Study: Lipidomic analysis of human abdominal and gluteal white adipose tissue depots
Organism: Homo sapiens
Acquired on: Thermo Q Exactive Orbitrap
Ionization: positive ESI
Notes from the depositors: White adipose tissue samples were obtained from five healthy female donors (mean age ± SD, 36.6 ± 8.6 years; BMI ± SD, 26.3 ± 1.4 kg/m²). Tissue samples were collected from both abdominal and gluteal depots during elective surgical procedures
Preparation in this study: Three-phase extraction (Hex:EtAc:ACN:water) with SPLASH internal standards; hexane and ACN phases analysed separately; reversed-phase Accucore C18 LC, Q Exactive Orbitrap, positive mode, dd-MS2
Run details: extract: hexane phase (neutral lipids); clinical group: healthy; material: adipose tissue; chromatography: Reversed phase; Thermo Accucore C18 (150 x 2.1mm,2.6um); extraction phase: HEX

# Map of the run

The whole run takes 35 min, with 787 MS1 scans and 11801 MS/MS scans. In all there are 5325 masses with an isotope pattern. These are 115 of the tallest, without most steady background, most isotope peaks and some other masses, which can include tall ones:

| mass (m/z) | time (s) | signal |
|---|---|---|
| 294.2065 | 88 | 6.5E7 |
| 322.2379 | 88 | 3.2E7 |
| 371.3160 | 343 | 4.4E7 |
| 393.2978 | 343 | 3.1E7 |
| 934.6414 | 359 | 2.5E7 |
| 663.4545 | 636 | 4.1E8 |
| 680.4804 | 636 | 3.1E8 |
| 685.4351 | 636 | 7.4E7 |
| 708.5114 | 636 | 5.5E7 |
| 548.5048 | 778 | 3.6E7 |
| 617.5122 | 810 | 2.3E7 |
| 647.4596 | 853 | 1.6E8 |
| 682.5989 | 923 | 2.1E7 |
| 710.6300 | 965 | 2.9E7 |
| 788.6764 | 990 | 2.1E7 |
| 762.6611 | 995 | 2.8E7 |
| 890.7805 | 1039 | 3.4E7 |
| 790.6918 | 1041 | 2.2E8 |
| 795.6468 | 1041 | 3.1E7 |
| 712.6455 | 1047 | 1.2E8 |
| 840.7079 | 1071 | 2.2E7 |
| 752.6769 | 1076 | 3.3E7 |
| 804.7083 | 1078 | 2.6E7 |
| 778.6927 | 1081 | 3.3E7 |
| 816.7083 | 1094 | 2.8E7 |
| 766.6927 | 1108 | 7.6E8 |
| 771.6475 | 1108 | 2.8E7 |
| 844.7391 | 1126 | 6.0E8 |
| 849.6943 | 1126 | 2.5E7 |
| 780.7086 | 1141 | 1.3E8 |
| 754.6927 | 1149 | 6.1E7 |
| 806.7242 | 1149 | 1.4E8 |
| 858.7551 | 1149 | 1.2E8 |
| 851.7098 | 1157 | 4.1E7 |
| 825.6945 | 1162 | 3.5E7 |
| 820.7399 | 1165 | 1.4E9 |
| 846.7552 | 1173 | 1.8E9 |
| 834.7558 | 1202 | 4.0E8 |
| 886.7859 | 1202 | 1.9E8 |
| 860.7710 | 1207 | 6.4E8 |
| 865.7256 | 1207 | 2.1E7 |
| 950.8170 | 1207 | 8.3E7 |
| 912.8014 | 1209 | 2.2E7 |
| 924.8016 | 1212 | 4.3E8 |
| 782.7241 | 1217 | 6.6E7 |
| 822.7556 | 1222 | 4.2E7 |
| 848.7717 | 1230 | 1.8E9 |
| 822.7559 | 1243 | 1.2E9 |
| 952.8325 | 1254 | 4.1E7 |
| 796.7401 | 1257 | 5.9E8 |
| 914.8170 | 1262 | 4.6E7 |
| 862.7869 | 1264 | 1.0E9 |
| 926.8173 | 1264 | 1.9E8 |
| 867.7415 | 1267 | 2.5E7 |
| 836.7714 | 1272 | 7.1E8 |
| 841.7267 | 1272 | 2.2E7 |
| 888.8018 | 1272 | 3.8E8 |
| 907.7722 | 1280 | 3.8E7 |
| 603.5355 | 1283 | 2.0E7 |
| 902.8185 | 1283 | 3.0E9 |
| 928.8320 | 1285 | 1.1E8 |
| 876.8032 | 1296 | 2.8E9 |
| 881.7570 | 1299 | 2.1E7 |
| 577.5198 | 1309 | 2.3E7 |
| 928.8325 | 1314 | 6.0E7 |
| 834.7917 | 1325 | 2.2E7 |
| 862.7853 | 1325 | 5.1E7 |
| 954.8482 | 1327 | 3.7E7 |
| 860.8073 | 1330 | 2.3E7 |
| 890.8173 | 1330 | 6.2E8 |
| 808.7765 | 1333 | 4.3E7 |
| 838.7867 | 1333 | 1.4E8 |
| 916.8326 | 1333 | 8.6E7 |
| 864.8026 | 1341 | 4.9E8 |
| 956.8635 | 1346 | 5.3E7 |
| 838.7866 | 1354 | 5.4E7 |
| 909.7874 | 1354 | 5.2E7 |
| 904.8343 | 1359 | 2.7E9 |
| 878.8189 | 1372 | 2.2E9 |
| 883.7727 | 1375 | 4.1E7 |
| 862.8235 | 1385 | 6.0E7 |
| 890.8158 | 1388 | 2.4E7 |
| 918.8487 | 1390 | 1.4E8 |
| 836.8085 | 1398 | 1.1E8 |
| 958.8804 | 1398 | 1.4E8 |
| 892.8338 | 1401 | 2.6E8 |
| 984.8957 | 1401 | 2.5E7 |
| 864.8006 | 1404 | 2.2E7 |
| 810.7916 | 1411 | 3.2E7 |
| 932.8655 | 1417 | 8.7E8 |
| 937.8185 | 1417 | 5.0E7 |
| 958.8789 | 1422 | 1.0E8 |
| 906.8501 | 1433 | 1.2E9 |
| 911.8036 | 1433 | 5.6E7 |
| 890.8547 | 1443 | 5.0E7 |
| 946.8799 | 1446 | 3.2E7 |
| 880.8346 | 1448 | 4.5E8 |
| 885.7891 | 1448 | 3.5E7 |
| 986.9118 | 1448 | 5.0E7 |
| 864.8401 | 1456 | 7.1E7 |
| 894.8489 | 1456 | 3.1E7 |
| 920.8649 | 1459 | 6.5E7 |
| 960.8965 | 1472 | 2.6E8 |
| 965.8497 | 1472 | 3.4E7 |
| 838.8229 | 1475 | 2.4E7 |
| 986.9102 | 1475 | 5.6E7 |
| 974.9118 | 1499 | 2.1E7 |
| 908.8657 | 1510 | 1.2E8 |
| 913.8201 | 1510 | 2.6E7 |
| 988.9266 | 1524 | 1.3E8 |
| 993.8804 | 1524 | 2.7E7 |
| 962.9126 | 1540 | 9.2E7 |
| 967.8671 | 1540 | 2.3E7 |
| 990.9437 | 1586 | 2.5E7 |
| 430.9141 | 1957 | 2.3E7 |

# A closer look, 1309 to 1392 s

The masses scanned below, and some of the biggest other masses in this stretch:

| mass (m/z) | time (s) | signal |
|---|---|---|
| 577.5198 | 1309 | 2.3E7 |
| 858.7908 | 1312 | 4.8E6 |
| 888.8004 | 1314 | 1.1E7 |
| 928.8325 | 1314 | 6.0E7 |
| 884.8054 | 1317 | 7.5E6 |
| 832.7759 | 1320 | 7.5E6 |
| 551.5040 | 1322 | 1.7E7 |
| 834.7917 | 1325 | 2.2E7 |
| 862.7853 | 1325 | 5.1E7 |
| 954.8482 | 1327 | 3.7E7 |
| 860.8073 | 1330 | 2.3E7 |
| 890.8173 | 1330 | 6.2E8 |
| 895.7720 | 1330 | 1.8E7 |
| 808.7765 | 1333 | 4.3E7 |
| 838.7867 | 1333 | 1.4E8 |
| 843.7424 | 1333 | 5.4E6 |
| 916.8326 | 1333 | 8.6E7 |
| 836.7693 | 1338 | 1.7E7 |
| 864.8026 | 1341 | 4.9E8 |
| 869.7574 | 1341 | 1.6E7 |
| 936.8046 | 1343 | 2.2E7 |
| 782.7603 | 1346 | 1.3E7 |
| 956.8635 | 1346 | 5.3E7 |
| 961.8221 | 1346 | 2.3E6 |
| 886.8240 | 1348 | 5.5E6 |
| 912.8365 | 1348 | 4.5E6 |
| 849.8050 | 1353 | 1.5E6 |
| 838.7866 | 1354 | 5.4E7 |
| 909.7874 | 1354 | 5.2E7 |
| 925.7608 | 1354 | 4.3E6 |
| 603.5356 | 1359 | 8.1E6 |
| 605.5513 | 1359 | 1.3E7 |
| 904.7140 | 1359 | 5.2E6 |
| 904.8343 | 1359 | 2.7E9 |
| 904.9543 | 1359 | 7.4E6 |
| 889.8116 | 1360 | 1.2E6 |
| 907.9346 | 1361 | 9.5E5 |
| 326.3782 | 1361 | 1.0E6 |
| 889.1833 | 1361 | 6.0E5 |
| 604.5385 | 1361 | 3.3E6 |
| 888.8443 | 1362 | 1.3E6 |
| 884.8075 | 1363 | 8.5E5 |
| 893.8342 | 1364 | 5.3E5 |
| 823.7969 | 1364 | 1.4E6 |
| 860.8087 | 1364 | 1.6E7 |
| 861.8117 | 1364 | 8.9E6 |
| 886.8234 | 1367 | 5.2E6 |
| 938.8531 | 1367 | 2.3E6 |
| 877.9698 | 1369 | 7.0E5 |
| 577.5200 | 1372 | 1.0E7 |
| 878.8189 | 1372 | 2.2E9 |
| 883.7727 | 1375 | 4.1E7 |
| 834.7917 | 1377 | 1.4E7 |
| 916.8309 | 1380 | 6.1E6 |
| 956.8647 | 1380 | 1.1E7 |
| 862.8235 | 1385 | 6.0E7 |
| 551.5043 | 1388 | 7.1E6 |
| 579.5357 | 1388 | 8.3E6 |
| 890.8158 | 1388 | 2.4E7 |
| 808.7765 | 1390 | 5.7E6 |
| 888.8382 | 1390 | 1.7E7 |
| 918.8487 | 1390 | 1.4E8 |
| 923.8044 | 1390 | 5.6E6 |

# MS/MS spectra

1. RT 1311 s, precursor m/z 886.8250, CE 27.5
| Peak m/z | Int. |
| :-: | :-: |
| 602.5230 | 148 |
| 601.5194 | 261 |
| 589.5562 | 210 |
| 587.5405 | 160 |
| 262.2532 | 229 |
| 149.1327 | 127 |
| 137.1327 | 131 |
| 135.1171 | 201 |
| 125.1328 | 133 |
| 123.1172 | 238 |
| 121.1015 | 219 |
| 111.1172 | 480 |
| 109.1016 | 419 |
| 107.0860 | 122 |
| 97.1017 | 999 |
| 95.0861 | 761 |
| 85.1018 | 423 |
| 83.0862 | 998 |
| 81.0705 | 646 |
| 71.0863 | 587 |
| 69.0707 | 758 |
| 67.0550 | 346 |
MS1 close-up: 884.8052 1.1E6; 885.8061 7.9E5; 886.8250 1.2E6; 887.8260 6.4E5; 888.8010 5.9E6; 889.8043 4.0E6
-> Best ion formula, uncertain: C57H108NO5+.
Peaks: m/z 67.0550 C5H7+ | m/z 69.0707 C5H9+ | m/z 71.0863 C5H11+ | m/z 81.0705 C6H9+ | m/z 83.0862 C6H11+ | m/z 85.1018 C6H13+ | m/z 95.0861 C7H11+ | m/z 97.1017 C7H13+ | m/z 107.0860 C8H11+ | m/z 109.1016 C8H13+ | m/z 111.1172 C8H15+ | m/z 125.1328 C9H17+ | m/z 137.1327 C10H17+ | m/z 149.1327 C11H17+ | m/z 262.2532 C18H32N+ | m/z 587.5405 C39H71O3+ | m/z 589.5562 C39H73O3+

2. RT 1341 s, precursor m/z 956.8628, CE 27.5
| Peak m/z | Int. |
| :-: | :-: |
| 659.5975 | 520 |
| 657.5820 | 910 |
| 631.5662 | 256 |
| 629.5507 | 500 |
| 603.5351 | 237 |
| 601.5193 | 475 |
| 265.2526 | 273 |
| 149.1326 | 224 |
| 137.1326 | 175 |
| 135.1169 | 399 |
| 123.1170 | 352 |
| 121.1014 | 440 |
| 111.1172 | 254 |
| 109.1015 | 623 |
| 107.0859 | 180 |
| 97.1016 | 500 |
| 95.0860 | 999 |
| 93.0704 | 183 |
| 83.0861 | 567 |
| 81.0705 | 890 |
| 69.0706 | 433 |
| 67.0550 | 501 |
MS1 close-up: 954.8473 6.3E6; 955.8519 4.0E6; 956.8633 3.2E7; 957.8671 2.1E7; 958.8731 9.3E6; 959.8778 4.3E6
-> [M+NH4]+ of TG 58:4, C61H110O6 (rule-based lipid annotation).
Peaks: m/z 67.0550 C5H7+ | m/z 69.0706 C5H9+ | m/z 81.0705 C6H9+ | m/z 83.0861 C6H11+ | m/z 93.0704 C7H9+ | m/z 95.0860 C7H11+ | m/z 97.1016 C7H13+ | m/z 107.0859 C8H11+ | m/z 109.1015 C8H13+ | m/z 111.1172 C8H15+ | m/z 137.1326 C10H17+ | m/z 149.1326 C11H17+

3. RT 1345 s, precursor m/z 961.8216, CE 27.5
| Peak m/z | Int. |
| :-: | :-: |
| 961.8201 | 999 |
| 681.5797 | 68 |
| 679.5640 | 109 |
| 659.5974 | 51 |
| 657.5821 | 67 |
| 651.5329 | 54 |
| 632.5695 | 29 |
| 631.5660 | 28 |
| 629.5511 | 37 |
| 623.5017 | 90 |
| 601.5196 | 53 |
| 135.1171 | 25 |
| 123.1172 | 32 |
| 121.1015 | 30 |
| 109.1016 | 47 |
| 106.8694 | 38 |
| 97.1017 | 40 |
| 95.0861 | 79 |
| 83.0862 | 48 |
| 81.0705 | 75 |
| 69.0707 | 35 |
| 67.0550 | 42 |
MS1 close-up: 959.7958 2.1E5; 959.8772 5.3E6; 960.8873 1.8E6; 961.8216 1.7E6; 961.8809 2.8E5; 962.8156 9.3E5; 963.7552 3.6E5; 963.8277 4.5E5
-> Comes out with scan 2, and together they fit one molecule, C61H110O6, as [M+NH4]+ there and [M+Na]+ here. That would make the ion C61H110NaO6+.
Peaks: m/z 67.0550 C5H7+ | m/z 69.0707 C5H9+ | m/z 81.0705 C6H9+ | m/z 83.0862 C6H11+ | m/z 95.0861 C7H11+ | m/z 97.1017 C7H13+ | m/z 109.1016 C8H13+ | m/z 623.5017 C39H68NaO4+ | m/z 631.5660 C39H76NaO4+ | m/z 651.5329 C41H72NaO4+ | m/z 657.5821 C41H78NaO4+ | m/z 659.5974 C41H80NaO4+ | m/z 961.8201 C61H110NaO6+ (precursor)

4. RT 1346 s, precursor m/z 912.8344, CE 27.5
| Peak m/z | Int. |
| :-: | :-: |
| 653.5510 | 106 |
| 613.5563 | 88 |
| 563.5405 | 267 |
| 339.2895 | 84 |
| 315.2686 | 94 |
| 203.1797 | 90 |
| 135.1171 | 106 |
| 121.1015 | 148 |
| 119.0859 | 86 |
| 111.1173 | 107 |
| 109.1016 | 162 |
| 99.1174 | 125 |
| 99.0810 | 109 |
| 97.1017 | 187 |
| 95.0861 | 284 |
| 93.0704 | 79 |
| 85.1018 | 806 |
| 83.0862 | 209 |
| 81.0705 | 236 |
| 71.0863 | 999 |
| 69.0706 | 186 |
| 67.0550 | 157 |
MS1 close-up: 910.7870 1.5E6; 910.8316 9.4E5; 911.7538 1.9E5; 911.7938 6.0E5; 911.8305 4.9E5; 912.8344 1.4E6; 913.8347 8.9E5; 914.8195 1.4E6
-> Fragments with one fitting formula: 119.0859 C9H11+, 111.1173 C8H15+, 109.1016 C8H13+, 99.1174 C7H15+, 99.0810 C6H11O+, 97.1017 C7H13+, 95.0861 C7H11+, 93.0704 C7H9+, 85.1018 C6H13+, 83.0862 C6H11+, 81.0705 C6H9+, 71.0863 C5H11+, 69.0706 C5H9+, 67.0550 C5H7+.

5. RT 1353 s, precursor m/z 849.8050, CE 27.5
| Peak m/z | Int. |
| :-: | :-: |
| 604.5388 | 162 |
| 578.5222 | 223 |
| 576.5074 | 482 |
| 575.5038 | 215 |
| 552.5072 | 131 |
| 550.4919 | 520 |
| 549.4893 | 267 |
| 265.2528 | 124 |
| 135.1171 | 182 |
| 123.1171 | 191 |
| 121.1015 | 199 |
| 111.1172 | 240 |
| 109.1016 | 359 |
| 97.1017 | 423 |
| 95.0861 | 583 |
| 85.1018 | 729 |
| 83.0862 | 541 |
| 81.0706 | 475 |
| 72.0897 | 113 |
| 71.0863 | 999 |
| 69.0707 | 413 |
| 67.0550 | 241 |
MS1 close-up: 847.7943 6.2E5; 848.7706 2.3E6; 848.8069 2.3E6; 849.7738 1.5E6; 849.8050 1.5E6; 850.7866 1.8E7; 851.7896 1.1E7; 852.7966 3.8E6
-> Fragments with one fitting formula: 111.1172 C8H15+, 109.1016 C8H13+, 97.1017 C7H13+, 95.0861 C7H11+, 85.1018 C6H13+, 83.0862 C6H11+, 81.0706 C6H9+, 71.0863 C5H11+, 69.0707 C5H9+, 67.0550 C5H7+.

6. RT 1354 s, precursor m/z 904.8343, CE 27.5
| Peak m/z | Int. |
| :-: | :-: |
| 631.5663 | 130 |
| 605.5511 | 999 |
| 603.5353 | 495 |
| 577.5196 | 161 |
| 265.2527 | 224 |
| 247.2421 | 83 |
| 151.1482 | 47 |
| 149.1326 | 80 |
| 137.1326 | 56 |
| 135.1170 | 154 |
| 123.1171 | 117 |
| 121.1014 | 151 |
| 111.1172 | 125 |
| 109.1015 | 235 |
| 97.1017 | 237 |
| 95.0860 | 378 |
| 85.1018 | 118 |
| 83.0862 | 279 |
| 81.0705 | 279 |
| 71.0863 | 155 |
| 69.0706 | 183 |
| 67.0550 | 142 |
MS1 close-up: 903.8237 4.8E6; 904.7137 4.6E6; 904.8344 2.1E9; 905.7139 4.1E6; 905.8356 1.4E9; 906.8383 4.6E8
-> Level 3: TG 54:2 | C57H106O6 | [M+NH4]+.
Peaks: m/z 67.0550 C5H7+ | m/z 69.0706 C5H9+ | m/z 71.0863 C5H11+ | m/z 81.0705 C6H9+ | m/z 83.0862 C6H11+ | m/z 85.1018 C6H13+ | m/z 95.0860 C7H11+ | m/z 97.1017 C7H13+ | m/z 109.1015 C8H13+ | m/z 111.1172 C8H15+ | m/z 137.1326 C10H17+ | m/z 149.1326 C11H17+ | m/z 151.1482 C11H19+ | m/z 577.5196 C37H69O4+ | m/z 603.5353 C39H71O4+ | m/z 605.5511 C39H73O4+

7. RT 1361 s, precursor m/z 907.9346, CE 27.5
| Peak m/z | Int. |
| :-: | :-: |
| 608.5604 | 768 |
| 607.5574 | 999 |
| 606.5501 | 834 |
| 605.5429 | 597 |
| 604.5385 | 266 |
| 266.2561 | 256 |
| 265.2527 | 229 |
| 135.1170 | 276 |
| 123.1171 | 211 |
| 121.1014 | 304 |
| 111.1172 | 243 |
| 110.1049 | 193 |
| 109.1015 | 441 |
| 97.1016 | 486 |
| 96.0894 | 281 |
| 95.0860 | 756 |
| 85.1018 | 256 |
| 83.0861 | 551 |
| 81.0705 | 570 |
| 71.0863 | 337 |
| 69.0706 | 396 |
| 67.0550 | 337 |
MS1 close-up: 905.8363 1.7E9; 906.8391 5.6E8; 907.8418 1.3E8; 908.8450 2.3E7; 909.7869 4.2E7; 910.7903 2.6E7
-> Fragments with one fitting formula: 111.1172 C8H15+, 109.1015 C8H13+, 97.1016 C7H13+, 95.0860 C7H11+, 85.1018 C6H13+, 83.0861 C6H11+, 81.0705 C6H9+, 71.0863 C5H11+, 69.0706 C5H9+, 67.0550 C5H7+. The spectrum may be mixed.

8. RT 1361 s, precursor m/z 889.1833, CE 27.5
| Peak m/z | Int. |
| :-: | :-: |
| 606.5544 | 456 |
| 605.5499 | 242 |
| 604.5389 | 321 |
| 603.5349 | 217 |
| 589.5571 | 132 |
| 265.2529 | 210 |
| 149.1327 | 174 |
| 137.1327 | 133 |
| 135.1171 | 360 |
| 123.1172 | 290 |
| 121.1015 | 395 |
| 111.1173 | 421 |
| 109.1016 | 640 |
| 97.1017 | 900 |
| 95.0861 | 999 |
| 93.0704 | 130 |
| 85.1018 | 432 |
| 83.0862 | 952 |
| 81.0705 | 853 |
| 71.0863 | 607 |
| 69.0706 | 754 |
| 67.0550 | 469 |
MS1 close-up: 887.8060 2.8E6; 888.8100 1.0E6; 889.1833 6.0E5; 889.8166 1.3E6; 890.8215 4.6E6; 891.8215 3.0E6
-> Fragments with one fitting formula: 149.1327 C11H17+, 137.1327 C10H17+, 111.1173 C8H15+, 109.1016 C8H13+, 97.1017 C7H13+, 95.0861 C7H11+, 93.0704 C7H9+, 85.1018 C6H13+, 83.0862 C6H11+, 81.0705 C6H9+, 71.0863 C5H11+, 69.0706 C5H9+, 67.0550 C5H7+. The spectrum may be mixed.

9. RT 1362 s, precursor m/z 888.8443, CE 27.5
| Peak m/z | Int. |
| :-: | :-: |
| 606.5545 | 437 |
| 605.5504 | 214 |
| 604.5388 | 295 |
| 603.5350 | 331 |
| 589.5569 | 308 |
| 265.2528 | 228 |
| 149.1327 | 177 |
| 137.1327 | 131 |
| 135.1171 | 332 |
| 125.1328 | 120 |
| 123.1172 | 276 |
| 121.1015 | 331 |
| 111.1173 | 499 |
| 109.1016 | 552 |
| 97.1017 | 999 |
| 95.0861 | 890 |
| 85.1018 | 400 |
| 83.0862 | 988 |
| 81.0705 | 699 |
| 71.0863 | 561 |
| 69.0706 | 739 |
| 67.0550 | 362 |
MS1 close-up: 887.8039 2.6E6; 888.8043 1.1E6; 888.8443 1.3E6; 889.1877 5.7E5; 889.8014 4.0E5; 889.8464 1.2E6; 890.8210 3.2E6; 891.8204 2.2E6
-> Fragments with one fitting formula: 149.1327 C11H17+, 137.1327 C10H17+, 125.1328 C9H17+, 111.1173 C8H15+, 109.1016 C8H13+, 97.1017 C7H13+, 95.0861 C7H11+, 85.1018 C6H13+, 83.0862 C6H11+, 81.0705 C6H9+, 71.0863 C5H11+, 69.0706 C5H9+, 67.0550 C5H7+. The spectrum may be mixed.

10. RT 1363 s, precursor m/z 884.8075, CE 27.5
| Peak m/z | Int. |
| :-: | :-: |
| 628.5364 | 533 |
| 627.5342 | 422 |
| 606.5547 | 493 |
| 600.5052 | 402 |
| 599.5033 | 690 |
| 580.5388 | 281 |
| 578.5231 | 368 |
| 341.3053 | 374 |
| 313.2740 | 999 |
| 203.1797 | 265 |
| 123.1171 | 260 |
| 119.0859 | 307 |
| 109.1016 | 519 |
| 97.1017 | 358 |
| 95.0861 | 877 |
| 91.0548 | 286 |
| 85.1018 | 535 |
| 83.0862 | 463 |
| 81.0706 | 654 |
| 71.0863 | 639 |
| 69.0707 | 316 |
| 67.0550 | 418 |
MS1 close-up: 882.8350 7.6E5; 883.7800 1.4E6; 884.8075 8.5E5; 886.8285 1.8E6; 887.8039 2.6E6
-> The ion is C57H106NO5+. Another ion of the same compound would help confirm this.
Peaks: m/z 67.0550 C5H7+ | m/z 69.0707 C5H9+ | m/z 71.0863 C5H11+ | m/z 81.0706 C6H9+ | m/z 83.0862 C6H11+ | m/z 85.1018 C6H13+ | m/z 91.0548 C7H7+ | m/z 95.0861 C7H11+ | m/z 97.1017 C7H13+ | m/z 109.1016 C8H13+ | m/z 119.0859 C9H11+ | m/z 203.1797 C15H23+

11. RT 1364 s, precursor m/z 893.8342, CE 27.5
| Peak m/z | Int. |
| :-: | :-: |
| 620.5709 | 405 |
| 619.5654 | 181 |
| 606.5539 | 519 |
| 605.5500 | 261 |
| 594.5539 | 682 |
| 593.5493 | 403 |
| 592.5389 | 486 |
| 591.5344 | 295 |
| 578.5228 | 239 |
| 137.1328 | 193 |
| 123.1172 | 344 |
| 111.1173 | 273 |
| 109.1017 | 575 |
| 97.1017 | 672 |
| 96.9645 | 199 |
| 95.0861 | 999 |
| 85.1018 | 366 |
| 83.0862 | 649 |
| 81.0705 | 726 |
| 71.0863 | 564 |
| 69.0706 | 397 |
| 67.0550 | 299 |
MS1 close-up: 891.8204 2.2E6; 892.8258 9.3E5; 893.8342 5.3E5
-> Best ion formula, uncertain: C56H110NO6+.

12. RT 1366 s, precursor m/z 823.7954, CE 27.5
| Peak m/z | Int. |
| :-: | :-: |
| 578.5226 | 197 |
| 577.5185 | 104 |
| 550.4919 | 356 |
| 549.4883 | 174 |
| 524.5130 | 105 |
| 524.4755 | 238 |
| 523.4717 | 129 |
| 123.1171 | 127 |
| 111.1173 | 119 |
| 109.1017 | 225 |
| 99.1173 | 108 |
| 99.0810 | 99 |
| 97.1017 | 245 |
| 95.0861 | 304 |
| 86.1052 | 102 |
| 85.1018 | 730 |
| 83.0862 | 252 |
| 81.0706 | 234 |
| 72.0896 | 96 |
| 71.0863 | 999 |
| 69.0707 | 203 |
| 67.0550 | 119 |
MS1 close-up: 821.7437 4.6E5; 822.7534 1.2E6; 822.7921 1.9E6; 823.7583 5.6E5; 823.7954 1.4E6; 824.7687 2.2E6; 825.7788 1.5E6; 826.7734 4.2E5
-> Fragments with one fitting formula: 111.1173 C8H15+, 109.1017 C8H13+, 99.1173 C7H15+, 99.0810 C6H11O+, 97.1017 C7H13+, 95.0861 C7H11+, 85.1018 C6H13+, 83.0862 C6H11+, 81.0706 C6H9+, 71.0863 C5H11+, 69.0707 C5H9+, 67.0550 C5H7+.

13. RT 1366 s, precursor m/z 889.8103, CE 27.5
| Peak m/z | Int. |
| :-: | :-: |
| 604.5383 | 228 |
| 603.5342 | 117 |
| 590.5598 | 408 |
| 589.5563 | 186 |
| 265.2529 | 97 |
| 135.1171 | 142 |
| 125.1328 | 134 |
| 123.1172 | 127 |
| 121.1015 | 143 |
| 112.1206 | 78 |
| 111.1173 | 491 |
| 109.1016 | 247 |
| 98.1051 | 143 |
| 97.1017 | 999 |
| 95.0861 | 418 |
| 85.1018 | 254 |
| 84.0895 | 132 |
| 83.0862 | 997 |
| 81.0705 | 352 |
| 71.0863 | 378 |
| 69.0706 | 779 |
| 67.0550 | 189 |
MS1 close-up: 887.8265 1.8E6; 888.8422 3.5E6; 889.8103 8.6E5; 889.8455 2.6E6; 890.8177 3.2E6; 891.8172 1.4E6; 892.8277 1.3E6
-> Best ion formula, uncertain: C57H107O6+. The spectrum may be mixed.

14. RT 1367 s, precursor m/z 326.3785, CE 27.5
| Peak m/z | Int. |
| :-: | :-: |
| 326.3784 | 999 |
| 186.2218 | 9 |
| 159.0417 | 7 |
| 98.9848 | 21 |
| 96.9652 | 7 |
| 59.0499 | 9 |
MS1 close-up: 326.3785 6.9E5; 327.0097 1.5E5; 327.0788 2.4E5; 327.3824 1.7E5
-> The ion is C22H48N+.

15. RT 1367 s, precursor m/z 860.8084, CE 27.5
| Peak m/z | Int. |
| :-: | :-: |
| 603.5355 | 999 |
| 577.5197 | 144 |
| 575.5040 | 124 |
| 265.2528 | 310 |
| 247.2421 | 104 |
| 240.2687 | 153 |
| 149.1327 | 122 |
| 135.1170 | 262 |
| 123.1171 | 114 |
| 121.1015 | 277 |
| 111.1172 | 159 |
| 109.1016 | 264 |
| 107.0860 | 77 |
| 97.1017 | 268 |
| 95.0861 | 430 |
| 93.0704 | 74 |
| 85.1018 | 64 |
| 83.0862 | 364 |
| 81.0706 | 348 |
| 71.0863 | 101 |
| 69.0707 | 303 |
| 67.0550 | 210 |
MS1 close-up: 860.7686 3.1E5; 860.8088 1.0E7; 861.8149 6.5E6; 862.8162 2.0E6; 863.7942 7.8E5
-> Likely formula C55H102O5 ([M+NH4]+, ion C55H106NO5+).
Peaks: m/z 67.0550 C5H7+ | m/z 69.0707 C5H9+ | m/z 71.0863 C5H11+ | m/z 81.0706 C6H9+ | m/z 83.0862 C6H11+ | m/z 85.1018 C6H13+ | m/z 93.0704 C7H9+ | m/z 95.0861 C7H11+ | m/z 97.1017 C7H13+ | m/z 107.0860 C8H11+ | m/z 109.1016 C8H13+ | m/z 111.1172 C8H15+ | m/z 149.1327 C11H17+ | m/z 240.2687 C16H34N+ | m/z 575.5040 C37H67O4+ | m/z 577.5197 C37H69O4+ | m/z 603.5355 C39H71O4+

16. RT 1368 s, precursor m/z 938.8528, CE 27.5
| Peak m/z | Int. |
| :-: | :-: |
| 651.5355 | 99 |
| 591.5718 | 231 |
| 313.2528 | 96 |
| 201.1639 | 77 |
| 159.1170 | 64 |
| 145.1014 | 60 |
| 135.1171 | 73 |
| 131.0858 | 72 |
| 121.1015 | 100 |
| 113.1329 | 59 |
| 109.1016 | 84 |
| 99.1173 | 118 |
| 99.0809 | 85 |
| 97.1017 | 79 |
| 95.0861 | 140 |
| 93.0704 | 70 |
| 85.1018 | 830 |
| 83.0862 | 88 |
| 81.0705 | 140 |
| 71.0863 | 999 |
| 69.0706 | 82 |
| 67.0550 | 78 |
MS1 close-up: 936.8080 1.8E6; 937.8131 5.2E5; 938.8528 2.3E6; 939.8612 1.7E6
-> Best ion formula, uncertain: C61H112NO5+. Another ion of the same compound would help confirm this.
Peaks: m/z 67.0550 C5H7+ | m/z 69.0706 C5H9+ | m/z 71.0863 C5H11+ | m/z 81.0705 C6H9+ | m/z 83.0862 C6H11+ | m/z 85.1018 C6H13+ | m/z 93.0704 C7H9+ | m/z 95.0861 C7H11+ | m/z 97.1017 C7H13+ | m/z 99.0809 C6H11O+ | m/z 99.1173 C7H15+ | m/z 109.1016 C8H13+ | m/z 113.1329 C8H17+ | m/z 131.0858 C10H11+ | m/z 145.1014 C11H13+ | m/z 159.1170 C12H15+ | m/z 201.1639 C15H21+ | m/z 591.5718 C39H75O3+

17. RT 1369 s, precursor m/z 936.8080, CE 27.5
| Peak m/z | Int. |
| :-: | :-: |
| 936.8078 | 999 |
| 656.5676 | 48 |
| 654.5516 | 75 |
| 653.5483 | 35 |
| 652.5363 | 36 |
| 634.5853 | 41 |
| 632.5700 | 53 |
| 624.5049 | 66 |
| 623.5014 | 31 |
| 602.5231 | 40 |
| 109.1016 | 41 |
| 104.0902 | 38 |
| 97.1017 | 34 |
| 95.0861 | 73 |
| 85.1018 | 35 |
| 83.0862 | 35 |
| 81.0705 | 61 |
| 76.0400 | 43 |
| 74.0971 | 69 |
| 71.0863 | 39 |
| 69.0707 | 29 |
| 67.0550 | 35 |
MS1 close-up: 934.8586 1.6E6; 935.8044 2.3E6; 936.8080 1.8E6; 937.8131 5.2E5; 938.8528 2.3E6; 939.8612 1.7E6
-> Best ion formula, uncertain: C59H108NaO6+. What was isolated is the M+1 isotope of that ion.

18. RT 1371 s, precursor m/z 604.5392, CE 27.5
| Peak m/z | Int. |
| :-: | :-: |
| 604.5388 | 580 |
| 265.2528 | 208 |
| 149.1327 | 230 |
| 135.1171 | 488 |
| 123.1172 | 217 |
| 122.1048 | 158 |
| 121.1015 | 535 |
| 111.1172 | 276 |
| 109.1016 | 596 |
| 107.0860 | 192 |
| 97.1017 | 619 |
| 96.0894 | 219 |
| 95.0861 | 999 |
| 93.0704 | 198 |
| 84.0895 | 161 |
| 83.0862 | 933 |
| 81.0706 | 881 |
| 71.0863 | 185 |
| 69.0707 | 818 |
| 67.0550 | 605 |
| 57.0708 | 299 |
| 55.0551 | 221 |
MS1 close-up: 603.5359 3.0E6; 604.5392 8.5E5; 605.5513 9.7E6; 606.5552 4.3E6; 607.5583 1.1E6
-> Fragments with one fitting formula: 149.1327 C11H17+, 111.1172 C8H15+, 109.1016 C8H13+, 107.0860 C8H11+, 97.1017 C7H13+, 95.0861 C7H11+, 93.0704 C7H9+, 83.0862 C6H11+, 81.0706 C6H9+, 71.0863 C5H11+, 69.0707 C5H9+, 67.0550 C5H7+.

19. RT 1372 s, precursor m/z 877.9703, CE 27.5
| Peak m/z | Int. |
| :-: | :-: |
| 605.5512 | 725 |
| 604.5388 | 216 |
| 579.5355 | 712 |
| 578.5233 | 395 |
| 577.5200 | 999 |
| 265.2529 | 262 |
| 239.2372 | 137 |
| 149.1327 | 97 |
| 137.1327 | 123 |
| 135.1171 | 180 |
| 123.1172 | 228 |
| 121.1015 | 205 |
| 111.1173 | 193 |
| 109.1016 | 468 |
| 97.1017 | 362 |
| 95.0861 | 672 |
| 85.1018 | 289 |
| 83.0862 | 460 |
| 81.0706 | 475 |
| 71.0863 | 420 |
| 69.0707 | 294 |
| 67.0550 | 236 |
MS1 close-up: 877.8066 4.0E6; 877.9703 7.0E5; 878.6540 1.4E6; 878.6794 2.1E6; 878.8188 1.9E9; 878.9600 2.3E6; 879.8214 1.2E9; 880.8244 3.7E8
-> Fragments with one fitting formula: 149.1327 C11H17+, 137.1327 C10H17+, 111.1173 C8H15+, 109.1016 C8H13+, 97.1017 C7H13+, 95.0861 C7H11+, 85.1018 C6H13+, 83.0862 C6H11+, 81.0706 C6H9+, 71.0863 C5H11+, 69.0707 C5H9+, 67.0550 C5H7+. The spectrum may be mixed.

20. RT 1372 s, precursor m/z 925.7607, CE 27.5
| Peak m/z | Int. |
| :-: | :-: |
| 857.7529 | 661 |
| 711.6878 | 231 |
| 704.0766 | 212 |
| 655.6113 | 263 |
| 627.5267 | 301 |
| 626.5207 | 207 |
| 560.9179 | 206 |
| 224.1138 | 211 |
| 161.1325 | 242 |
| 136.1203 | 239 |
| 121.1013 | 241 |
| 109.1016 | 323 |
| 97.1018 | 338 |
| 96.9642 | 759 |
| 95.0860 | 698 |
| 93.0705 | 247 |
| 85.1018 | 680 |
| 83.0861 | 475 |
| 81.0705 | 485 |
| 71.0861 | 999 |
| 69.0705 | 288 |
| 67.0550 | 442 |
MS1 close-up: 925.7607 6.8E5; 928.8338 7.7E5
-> This mass peaks at the same time as that of scan 6, and the two masses fit one molecule, C57H106O6, as [M+NH4]+ there and [M+K]+ here. Without that clue: Fragments with one fitting formula: 109.1016 C8H13+, 97.1018 C7H13+, 95.0860 C7H11+, 93.0705 C7H9+, 85.1018 C6H13+, 83.0861 C6H11+, 81.0705 C6H9+, 71.0861 C5H11+, 69.0705 C5H9+, 67.0550 C5H7+.

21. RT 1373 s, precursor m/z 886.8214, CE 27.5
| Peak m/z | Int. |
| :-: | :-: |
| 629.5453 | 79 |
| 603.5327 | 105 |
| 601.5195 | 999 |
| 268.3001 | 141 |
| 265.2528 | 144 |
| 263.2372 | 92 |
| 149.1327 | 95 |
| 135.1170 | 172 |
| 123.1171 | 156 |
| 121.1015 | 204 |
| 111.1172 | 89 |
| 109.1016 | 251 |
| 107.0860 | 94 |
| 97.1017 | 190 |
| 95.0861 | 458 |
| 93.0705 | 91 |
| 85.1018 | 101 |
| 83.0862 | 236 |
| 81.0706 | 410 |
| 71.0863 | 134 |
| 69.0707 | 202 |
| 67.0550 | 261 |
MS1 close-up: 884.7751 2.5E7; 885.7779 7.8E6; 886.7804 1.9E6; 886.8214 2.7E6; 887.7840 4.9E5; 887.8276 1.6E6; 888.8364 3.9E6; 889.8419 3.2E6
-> Best ion formula, uncertain: C57H108NO5+.
Peaks: m/z 67.0550 C5H7+ | m/z 69.0707 C5H9+ | m/z 71.0863 C5H11+ | m/z 81.0706 C6H9+ | m/z 83.0862 C6H11+ | m/z 85.1018 C6H13+ | m/z 93.0705 C7H9+ | m/z 95.0861 C7H11+ | m/z 97.1017 C7H13+ | m/z 107.0860 C8H11+ | m/z 109.1016 C8H13+ | m/z 111.1172 C8H15+ | m/z 149.1327 C11H17+ | m/z 263.2372 C18H31O+

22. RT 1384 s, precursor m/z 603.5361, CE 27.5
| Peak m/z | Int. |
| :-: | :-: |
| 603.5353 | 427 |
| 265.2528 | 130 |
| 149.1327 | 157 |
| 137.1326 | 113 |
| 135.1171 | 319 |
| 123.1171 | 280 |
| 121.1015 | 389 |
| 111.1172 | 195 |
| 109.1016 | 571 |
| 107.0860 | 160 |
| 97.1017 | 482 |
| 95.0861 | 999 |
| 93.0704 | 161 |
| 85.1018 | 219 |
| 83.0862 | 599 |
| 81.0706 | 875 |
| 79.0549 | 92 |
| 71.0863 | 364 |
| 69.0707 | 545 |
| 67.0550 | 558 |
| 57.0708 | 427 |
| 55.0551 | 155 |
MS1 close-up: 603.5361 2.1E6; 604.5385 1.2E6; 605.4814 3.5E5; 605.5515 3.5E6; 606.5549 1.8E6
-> This mass peaks at the same time as that of scan 6, whose fragments include this mass, so it may be a piece broken off in the ion source. Going by this scan only: Likely formula C39H72O5 ([M+H-H2O]+, ion C39H71O4+).
Peaks: m/z 55.0551 C4H7+ | m/z 57.0708 C4H9+ | m/z 67.0550 C5H7+ | m/z 69.0707 C5H9+ | m/z 71.0863 C5H11+ | m/z 79.0549 C6H7+ | m/z 81.0706 C6H9+ | m/z 83.0862 C6H11+ | m/z 85.1018 C6H13+ | m/z 93.0704 C7H9+ | m/z 95.0861 C7H11+ | m/z 97.1017 C7H13+ | m/z 107.0860 C8H11+ | m/z 109.1016 C8H13+ | m/z 111.1172 C8H15+ | m/z 137.1326 C10H17+ | m/z 149.1327 C11H17+ | m/z 603.5353 C39H71O4+ (precursor)

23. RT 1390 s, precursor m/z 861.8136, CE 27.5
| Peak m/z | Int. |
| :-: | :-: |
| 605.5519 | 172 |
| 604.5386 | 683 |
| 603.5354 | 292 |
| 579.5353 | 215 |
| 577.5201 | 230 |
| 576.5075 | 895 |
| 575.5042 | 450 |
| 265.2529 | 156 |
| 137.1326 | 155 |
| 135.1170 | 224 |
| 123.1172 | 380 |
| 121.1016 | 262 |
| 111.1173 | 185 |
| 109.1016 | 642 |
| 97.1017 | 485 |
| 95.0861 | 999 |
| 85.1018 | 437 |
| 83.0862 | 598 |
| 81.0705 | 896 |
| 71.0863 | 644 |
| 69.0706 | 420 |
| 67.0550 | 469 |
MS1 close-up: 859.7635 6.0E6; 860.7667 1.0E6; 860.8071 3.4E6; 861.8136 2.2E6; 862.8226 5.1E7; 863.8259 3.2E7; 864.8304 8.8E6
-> Best ion formula, uncertain: C55H106NO5+.

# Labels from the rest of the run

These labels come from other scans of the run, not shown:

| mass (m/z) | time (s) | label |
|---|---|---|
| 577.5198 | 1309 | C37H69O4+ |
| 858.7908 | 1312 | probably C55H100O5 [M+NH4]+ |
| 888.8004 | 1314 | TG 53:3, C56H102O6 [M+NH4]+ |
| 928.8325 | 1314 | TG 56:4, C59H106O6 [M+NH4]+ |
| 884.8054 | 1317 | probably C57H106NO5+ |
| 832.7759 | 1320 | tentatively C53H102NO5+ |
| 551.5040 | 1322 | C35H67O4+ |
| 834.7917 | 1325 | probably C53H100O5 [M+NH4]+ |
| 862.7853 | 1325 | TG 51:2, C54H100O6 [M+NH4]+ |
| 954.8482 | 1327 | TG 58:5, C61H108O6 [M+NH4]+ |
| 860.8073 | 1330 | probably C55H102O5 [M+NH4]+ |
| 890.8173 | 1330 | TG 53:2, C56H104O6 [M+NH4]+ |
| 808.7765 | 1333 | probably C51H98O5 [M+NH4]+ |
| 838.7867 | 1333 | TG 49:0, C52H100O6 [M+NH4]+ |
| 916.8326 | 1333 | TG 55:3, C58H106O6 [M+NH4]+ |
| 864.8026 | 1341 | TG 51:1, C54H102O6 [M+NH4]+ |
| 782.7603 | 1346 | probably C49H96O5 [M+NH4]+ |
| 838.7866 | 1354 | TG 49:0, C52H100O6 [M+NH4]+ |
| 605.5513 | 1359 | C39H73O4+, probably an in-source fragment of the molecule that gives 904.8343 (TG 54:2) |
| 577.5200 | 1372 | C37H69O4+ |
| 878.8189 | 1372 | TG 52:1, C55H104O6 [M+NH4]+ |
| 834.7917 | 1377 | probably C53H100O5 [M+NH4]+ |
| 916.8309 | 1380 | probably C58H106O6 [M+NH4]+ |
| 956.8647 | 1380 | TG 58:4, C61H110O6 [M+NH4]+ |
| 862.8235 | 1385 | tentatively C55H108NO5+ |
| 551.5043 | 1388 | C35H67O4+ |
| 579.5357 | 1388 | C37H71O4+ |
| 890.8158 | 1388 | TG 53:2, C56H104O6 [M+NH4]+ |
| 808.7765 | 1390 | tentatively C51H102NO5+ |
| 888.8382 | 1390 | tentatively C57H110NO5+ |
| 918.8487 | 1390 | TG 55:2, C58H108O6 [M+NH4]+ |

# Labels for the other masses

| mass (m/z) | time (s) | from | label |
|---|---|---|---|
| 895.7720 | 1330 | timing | probably [M+Na]+ of the molecule that gives 890.8173 (TG 53:2) |
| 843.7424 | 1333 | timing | probably [M+Na]+ of the molecule that gives 838.7867 (TG 49:0) |
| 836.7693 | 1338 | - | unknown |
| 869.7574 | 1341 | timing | probably [M+Na]+ of the molecule that gives 864.8026 (TG 51:1) |
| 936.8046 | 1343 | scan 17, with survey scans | probably an isotope peak of 935.8033 |
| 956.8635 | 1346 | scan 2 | TG 58:4, C61H110O6 [M+NH4]+ |
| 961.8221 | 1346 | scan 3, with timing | probably [M+Na]+ of the molecule that gives 956.8635 (TG 58:4) |
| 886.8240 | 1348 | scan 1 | tentatively C57H108NO5+ |
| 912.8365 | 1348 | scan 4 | unknown |
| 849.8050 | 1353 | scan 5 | unknown |
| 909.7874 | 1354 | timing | probably [M+Na]+ of the molecule that gives 904.8343 (TG 54:2) |
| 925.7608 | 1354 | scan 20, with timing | probably [M+K]+ of the molecule that gives 904.8343 (TG 54:2) |
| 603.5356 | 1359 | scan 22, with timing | C39H71O4+, probably an in-source fragment of the molecule that gives 904.8343 (TG 54:2) |
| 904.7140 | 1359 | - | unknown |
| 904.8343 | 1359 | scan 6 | TG 54:2, C57H106O6 [M+NH4]+ |
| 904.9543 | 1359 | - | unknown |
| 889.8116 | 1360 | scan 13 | perhaps an isotope peak of C57H107O6+ |
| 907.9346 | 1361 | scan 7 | unknown |
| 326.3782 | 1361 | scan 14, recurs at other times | probably C22H48N+ (perhaps background, or a peak's tail) |
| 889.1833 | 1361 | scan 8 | unknown |
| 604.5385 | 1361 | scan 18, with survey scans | probably an isotope peak of 603.5356 |
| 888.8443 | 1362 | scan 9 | unknown |
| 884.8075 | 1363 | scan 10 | probably C57H106NO5+ |
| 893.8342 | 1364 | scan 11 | perhaps an isotope peak of C56H110NO6+ |
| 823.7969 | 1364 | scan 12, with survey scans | probably an isotope peak of 822.7928 |
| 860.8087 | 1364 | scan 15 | probably C55H102O5 [M+NH4]+ |
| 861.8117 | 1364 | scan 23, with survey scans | probably an isotope peak of 860.8087 |
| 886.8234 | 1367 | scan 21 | tentatively C57H108NO5+ |
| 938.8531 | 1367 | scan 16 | tentatively C61H112NO5+ |
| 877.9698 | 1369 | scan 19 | unknown |
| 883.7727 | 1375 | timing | probably [M+Na]+ of the molecule that gives 878.8189 (TG 52:1) |
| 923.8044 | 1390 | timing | probably [M+Na]+ of the molecule that gives 918.8487 (TG 55:2) |

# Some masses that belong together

- At 1330 s, 2 masses probably come from one molecule, TG 53:2 (C56H104O6): 890.8173 [M+NH4]+ and 895.7720 [M+Na]+.
- At 1333 s, 2 masses probably come from one molecule, TG 49:0 (C52H100O6): 838.7867 [M+NH4]+ and 843.7424 [M+Na]+.
- At 1341 s, 2 masses probably come from one molecule, TG 51:1 (C54H102O6): 864.8026 [M+NH4]+ and 869.7574 [M+Na]+.
- At 1346 s, 2 masses probably come from one molecule, TG 58:4 (C61H110O6): 956.8635 [M+NH4]+ and 961.8221 [M+Na]+.
- At 1359 s, 5 masses probably come from one molecule, TG 54:2 (C57H106O6): 904.8343 [M+NH4]+, 909.7874 [M+Na]+, 925.7608 [M+K]+, 603.5356 fragment and 605.5513 fragment.
- At 1372 s, 2 masses probably come from one molecule, TG 52:1 (C55H104O6): 878.8189 [M+NH4]+ and 883.7727 [M+Na]+.
- At 1390 s, 2 masses probably come from one molecule, TG 55:2 (C58H108O6): 918.8487 [M+NH4]+ and 923.8044 [M+Na]+.